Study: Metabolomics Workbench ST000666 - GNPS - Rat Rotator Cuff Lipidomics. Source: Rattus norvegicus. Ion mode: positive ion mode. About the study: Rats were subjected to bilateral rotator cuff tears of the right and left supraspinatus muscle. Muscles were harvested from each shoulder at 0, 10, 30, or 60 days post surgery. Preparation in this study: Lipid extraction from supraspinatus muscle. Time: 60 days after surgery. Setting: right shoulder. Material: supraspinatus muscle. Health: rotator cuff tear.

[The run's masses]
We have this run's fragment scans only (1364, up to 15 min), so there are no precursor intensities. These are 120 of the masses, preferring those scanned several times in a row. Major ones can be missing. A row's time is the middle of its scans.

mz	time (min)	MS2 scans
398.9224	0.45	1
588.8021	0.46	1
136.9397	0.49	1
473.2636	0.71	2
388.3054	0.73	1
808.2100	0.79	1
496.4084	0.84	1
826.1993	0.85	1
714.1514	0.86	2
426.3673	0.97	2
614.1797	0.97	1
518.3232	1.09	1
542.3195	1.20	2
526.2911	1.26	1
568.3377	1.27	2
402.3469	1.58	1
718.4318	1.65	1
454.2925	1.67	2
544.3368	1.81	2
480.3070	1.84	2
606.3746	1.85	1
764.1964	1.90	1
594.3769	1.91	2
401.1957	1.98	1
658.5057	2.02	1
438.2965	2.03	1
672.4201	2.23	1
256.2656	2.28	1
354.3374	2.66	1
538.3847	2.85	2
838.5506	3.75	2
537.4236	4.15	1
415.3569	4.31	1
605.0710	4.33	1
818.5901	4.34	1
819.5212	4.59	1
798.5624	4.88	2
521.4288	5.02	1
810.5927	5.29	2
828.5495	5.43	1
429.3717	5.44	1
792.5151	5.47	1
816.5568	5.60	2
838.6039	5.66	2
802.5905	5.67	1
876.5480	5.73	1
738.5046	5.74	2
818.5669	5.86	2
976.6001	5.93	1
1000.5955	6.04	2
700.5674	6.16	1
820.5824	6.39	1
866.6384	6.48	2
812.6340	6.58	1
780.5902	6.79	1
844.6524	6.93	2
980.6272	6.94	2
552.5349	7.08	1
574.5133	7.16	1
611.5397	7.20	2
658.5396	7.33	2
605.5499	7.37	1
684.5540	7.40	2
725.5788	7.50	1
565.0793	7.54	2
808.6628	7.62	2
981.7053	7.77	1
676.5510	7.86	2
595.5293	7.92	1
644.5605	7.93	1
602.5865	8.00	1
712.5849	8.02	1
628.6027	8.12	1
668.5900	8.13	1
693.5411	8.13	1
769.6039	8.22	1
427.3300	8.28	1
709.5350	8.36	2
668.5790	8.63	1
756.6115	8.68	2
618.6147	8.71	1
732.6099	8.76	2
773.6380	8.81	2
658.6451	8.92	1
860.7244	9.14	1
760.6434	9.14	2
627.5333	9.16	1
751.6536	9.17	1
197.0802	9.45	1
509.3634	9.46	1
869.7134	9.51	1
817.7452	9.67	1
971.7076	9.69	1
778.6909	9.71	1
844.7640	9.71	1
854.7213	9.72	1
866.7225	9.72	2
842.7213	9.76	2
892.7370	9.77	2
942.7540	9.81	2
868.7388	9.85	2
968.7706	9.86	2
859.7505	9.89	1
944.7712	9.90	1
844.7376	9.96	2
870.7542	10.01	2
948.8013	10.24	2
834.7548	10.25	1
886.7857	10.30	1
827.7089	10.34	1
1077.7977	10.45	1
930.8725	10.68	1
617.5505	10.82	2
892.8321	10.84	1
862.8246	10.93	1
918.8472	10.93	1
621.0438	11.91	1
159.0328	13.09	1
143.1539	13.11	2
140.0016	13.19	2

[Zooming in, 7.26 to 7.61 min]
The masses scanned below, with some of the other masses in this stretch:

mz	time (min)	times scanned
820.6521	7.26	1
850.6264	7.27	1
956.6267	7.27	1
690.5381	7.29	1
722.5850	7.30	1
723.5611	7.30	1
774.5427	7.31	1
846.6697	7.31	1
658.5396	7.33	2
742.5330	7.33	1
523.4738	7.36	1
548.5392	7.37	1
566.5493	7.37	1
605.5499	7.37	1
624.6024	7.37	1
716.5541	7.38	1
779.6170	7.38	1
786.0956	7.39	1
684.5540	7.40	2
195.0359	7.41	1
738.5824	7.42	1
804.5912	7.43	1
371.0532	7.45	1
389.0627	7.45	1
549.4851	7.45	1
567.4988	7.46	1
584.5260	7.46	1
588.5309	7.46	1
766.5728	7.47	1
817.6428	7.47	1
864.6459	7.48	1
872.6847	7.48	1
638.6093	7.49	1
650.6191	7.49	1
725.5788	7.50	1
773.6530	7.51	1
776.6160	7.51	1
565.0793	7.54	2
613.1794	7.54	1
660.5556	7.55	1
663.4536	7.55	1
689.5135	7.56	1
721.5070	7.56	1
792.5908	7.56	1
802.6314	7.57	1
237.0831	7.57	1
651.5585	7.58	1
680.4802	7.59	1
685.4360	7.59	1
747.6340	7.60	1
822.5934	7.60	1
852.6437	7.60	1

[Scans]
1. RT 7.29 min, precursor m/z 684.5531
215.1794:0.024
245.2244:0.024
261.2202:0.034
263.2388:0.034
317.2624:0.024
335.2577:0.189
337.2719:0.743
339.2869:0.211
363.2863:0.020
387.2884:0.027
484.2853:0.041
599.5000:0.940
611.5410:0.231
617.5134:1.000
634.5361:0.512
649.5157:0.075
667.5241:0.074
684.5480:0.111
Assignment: Ion formula C43H74NO5+; adduct and structure open. (p = 0.95). Class: Glycerolipids.
Peaks:
  335.2577: C21H35O3+
  337.2719: C21H37O3+
  339.2869: C21H39O3+
  599.5000: C39H67O4+
  611.5410: C41H71O3+
  617.5134: C39H69O5+
  634.5361: C39H72NO5+
  649.5157: C43H69O4+
  684.5480: C43H74NO5+ (precursor)

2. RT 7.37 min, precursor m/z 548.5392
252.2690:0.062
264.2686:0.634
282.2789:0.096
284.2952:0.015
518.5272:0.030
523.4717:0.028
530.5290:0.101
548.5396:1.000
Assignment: Ion formula C36H70NO2+; adduct and structure open. (p = 1.00). Class: Sphingolipids.
Peaks:
  252.2690: C17H34N+
  264.2686: C18H34N+
  282.2789: C18H36NO+
  518.5272: C35H68NO+
  530.5290: C36H68NO+
  548.5396: C36H70NO2+ (precursor)

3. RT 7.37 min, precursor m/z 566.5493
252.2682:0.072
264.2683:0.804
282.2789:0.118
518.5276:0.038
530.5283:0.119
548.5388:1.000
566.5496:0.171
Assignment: Cer 18:1;O2/18:0, C36H71NO3, [M+H]+; ceramide by its class-specific fragments. Double-bond positions are not determined.
Peaks:
  252.2682: C17H34N+
  264.2683: C18H34N+
  282.2789: C18H36NO+
  530.5283: C36H68NO+
  548.5388: C36H70NO2+
  566.5496: C36H72NO3+ (precursor)

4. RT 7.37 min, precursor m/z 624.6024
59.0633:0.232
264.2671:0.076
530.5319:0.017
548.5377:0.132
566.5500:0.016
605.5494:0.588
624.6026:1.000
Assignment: Likely inorganic or metal-containing ion. This scan alone may not settle the call. (p = 0.78)

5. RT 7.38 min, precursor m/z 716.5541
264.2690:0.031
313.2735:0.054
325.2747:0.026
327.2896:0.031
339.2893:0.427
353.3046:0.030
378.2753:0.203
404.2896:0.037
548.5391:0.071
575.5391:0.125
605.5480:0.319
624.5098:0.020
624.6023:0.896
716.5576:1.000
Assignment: Tentative composition C40H79NO7P+. (p = 0.75). Class: Glycerophospholipids.
Peaks:
  313.2735: C19H37O3+
  339.2893: C21H39O3+
  378.2753: C19H41NO4P+
  404.2896: C21H43NO4P+
  548.5391: C36H70NO2+
  575.5391: C38H71O3+
  605.5480: C39H73O4+
  716.5576: C40H79NO7P+ (precursor)

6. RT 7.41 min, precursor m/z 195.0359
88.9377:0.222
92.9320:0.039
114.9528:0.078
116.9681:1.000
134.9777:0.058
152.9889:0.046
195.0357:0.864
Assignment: Likely inorganic or metal-containing ion. (p = 0.80)

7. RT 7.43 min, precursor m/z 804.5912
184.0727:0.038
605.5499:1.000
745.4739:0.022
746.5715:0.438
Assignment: Tentative composition C47H83NO7P+. (p = 0.88). Class: Glycerophospholipids. This scan alone may not settle the call.
Peaks:
  605.5499: C39H73O4+

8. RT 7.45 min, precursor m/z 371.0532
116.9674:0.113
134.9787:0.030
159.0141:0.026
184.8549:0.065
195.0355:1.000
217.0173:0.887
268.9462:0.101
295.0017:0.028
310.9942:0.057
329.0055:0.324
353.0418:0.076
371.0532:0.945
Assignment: Mass differences fit C3H6 to 329.0055. Formula candidates: C12H16N2NaO8S+ 0.12.

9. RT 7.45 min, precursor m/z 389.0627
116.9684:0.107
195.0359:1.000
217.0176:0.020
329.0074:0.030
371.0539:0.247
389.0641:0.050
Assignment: Possibly a dimer of the ion at 195.0359.

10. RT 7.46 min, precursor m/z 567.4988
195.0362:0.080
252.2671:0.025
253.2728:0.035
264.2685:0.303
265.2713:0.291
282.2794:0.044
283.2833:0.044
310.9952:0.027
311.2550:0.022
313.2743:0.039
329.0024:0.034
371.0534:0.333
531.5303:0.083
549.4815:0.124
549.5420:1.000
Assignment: Ion formula C35H67O5+; adduct and structure open. Much of the strong signal is not assigned to this ion.

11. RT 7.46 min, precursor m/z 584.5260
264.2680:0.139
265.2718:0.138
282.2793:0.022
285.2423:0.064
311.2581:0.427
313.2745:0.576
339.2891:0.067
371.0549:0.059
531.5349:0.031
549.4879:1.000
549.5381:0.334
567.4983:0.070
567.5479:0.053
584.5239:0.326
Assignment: DG 16:0_16:1, C35H66O5, [M+NH4]+; diacylglycerol by its class-specific fragments.
Peaks:
  264.2680: C18H34N+
  285.2423: C17H33O3+
  311.2581: C19H35O3+
  313.2745: C19H37O3+
  339.2891: C21H39O3+
  549.4879: C35H65O4+
  567.4983: C35H67O5+
  584.5239: C35H70NO5+ (precursor)

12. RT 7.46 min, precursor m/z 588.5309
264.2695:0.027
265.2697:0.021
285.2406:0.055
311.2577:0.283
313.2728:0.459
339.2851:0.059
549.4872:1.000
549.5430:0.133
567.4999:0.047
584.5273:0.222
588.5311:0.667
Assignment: Formula candidates: C38H70NO3+ 0.20.

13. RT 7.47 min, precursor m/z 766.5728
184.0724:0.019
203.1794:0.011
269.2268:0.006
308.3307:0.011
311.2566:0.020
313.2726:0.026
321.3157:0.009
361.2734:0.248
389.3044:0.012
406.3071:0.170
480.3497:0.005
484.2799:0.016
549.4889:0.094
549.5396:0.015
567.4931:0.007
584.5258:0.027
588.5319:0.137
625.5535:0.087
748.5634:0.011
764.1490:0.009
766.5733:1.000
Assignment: Ion formula C44H81NO7P+; adduct and structure open. (p = 0.98). Class: Glycerophospholipids.
Peaks:
  184.0724: C5H15NO4P+
  203.1794: C15H23+
  308.3307: C21H42N+
  311.2566: C19H35O3+
  313.2726: C19H37O3+
  361.2734: C23H37O3+
  389.3044: C25H41O3+
  406.3071: C21H45NO4P+
  484.2799: C25H43NO6P+
  549.4889: C35H65O4+
  549.5396: C40H69+
  625.5535: C42H73O3+
  748.5634: C44H79NO6P+
  766.5733: C44H81NO7P+ (precursor)

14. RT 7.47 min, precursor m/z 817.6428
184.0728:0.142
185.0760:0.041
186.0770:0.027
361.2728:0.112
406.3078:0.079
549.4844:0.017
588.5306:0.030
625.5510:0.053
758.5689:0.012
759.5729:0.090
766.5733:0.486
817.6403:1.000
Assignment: Tentative composition C45H90N2O8P+. This ion alone may not settle the call.

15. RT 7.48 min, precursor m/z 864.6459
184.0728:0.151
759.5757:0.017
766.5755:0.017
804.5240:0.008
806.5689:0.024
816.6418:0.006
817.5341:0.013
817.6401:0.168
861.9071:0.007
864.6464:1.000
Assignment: [M+H]+ of PC 42:5, C50H90NO8P (rule-based lipid annotation).
Peaks:
  184.0728: C5H15NO4P+
  766.5755: C44H81NO7P+
  806.5689: C46H81NO8P+
  864.6464: C50H91NO8P+ (precursor)

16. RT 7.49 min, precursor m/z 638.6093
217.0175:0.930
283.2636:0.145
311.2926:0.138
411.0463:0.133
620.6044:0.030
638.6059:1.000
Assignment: Tentative composition C40H80NO4+. This scan alone may not settle the call.

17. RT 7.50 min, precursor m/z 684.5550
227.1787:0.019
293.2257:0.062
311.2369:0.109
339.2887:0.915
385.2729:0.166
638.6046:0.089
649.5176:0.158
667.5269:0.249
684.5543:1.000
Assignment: Lipid: DG 18:1_22:6 (C43H70O5, [M+NH4]+).
Peaks:
  293.2257: C22H29+
  311.2369: C22H31O+
  339.2887: C21H39O3+
  385.2729: C25H37O3+
  649.5176: C43H69O4+
  667.5269: C43H71O5+
  684.5543: C43H74NO5+ (precursor)

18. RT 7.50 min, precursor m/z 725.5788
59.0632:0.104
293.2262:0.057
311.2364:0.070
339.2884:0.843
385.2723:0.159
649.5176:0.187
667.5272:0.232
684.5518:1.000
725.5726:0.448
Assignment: Tentative composition C45H77N2O5+. This ion alone may not settle the call. (p = 0.64).
Peaks:
  293.2262: C22H29+
  311.2364: C22H31O+
  339.2884: C21H39O3+
  385.2723: C25H37O3+
  649.5176: C43H69O4+
  667.5272: C43H71O5+
  684.5518: C43H74NO5+

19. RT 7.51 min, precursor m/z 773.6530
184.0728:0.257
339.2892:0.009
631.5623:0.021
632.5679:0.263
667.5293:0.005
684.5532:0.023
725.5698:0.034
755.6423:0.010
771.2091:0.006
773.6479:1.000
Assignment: SM 39:1;O2, C44H89N2O6P, [M+H]+; sphingomyelin by its class-specific fragments.
Peaks:
  184.0728: C5H15NO4P+
  773.6479: C44H90N2O6P+ (precursor)

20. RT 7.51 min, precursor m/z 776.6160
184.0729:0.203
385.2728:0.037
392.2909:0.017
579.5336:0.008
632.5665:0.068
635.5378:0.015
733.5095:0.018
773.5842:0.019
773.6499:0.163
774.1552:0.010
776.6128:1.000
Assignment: PC 35:0, C43H86NO8P, [M+H]+; phosphatidylcholine by its class-specific fragments.
Peaks:
  184.0729: C5H15NO4P+
  392.2909: C20H43NO4P+
  579.5336: C37H71O4+
  635.5378: C36H76O6P+
  776.6128: C43H87NO8P+ (precursor)

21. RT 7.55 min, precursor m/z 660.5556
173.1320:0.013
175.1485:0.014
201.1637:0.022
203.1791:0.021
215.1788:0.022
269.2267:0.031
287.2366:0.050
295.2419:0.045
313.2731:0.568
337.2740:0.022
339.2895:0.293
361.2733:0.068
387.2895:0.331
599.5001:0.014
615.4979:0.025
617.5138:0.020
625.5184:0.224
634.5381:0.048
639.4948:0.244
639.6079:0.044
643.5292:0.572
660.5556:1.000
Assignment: Level 3: DG 38:5 | C41H70O5 | [M+NH4]+. Sum composition; the individual chains are not resolved.
Peaks:
  269.2267: C20H29+
  287.2366: C20H31O+
  295.2419: C22H31+
  313.2731: C19H37O3+
  339.2895: C21H39O3+
  361.2733: C23H37O3+
  387.2895: C25H39O3+
  615.4979: C39H67O5+
  625.5184: C41H69O4+
  634.5381: C39H72NO5+
  643.5292: C41H71O5+
  660.5556: C41H74NO5+ (precursor)

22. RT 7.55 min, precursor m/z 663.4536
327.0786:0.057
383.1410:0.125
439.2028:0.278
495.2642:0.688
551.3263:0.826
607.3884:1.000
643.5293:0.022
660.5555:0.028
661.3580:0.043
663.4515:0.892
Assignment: [M+H]+, C42H63O4P, CC(C)(C)c1ccc(OP(=O)(Oc2ccc(C(C)(C)C)cc2C(C)(C)C)Oc2ccc(C(C)(C)C)cc2C(C)(C)C)c(C(C)(C)C)c1, Tris(2,4-di-tert-butylphenyl)phosphate [level 2].
Peaks:
  383.1410: C22H24O4P+
  439.2028: C26H32O4P+
  495.2642: C30H40O4P+
  551.3263: C34H48O4P+
  607.3884: C38H56O4P+
  663.4515: C42H64O4P+ (precursor)

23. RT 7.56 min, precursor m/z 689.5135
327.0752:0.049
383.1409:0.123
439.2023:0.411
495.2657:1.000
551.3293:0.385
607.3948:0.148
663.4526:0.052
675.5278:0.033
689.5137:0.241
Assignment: Tentative composition C43H70NaO5+. This ion alone may not settle the call. Much of the strong signal is not assigned to this ion.

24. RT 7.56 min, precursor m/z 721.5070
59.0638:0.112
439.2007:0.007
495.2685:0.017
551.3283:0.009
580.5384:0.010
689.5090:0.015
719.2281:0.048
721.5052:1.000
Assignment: Tentative composition C44H70N2O4P+. This ion alone may not settle the call.

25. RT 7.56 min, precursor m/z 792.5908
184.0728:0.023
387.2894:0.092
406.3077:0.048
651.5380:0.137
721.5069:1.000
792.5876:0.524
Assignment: Tentatively the lipid PC O-38:6 (C46H82NO7P, [M+H]+). This scan alone may not settle the call. (p = 0.66).
Peaks:
  387.2894: C25H39O3+
  651.5380: C43H71O4+
  721.5069: C41H72NO7P+•
  792.5876: C46H83NO7P+ (precursor)

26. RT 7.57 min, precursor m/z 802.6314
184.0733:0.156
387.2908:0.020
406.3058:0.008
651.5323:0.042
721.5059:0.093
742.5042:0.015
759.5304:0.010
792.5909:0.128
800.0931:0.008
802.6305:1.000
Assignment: phosphatidylcholine; PC 37:1; C45H88NO8P; [M+H]+.
Peaks:
  184.0733: C5H15NO4P+
  387.2908: C25H39O3+
  406.3058: C21H45NO4P+
  802.6305: C45H89NO8P+ (precursor)

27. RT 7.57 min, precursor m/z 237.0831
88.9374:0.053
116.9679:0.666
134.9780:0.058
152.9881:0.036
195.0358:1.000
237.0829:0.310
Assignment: Likely inorganic or metal-containing ion. (p = 0.93)

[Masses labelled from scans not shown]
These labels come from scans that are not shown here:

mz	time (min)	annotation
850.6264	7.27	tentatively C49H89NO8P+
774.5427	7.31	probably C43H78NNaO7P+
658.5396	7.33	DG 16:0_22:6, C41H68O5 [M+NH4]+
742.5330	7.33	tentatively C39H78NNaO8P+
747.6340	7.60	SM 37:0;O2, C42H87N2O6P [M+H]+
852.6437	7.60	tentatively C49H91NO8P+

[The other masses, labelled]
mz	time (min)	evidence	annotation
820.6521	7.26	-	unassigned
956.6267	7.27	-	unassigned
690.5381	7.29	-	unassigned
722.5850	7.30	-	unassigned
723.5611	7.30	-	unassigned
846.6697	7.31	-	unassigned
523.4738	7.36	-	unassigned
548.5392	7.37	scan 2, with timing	probably [M+H-H2O]+ of the molecule that gives 566.5493 (Cer 18:1;O2/18:0)
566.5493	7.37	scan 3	Cer 18:1;O2/18:0, C36H71NO3 [M+H]+
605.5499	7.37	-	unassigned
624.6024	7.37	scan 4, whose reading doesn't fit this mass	unassigned
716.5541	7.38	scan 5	tentatively C40H79NO7P+
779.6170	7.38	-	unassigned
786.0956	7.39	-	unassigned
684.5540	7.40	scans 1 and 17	DG 18:1_22:6, C43H70O5 [M+NH4]+
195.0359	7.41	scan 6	probably an inorganic or metal-containing ion
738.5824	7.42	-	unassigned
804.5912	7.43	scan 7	tentatively C47H83NO7P+
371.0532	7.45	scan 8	unassigned
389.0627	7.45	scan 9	unassigned
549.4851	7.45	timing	probably [M+H-H2O]+ of the molecule that gives 584.5260 (DG 16:0_16:1)
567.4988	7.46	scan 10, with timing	probably [M+H]+ of the molecule that gives 584.5260 (DG 16:0_16:1)
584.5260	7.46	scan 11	DG 16:0_16:1, C35H66O5 [M+NH4]+
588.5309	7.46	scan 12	unassigned
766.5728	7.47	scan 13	C44H81NO7P+
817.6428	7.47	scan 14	tentatively C45H90N2O8P+
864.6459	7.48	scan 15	PC 42:5, C50H90NO8P [M+H]+
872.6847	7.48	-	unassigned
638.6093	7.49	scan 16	tentatively C40H80NO4+
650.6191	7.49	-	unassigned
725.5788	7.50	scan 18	tentatively C45H77N2O5+
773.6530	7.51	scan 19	SM 39:1;O2, C44H89N2O6P [M+H]+
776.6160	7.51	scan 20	PC 35:0, C43H86NO8P [M+H]+
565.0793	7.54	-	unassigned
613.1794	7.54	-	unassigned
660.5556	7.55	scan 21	DG 38:5, C41H70O5 [M+NH4]+
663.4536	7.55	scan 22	putatively Tris(2,4-di-tert-butylphenyl)phosphate, C42H63O4P [M+H]+, usually a lab contaminant
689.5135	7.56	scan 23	tentatively C43H70NaO5+ (the spectrum may be mixed)
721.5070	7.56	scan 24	tentatively C44H70N2O4P+
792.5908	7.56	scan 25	tentatively PC O-38:6, C46H82NO7P [M+H]+
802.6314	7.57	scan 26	PC 37:1, C45H88NO8P [M+H]+
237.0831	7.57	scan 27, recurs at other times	probably an inorganic or metal-containing ion (perhaps background, or a peak's tail)
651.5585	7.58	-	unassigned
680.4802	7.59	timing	probably [M+NH4]+ of the molecule that gives 663.4536 (putatively Tris(2,4-di-tert-butylphenyl)phosphate), usually a lab contaminant
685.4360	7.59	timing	probably [M+Na]+ of the molecule that gives 663.4536 (putatively Tris(2,4-di-tert-butylphenyl)phosphate), usually a lab contaminant
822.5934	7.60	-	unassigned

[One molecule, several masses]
- At 7.37 min, 2 masses probably come from one molecule, Cer 18:1;O2/18:0 (C36H71NO3): 566.5493 [M+H]+ and 548.5392 [M+H-H2O]+.
- At 7.46 min, 3 masses probably come from one molecule, DG 16:0_16:1 (C35H66O5): 584.5260 [M+NH4]+, 567.4988 [M+H]+ and 549.4851 [M+H-H2O]+.
- At 7.55 min, 3 masses probably come from one molecule, putatively Tris(2,4-di-tert-butylphenyl)phosphate (C42H63O4P), usually a lab contaminant: 663.4536 [M+H]+, 685.4360 [M+Na]+ and 680.4802 [M+NH4]+.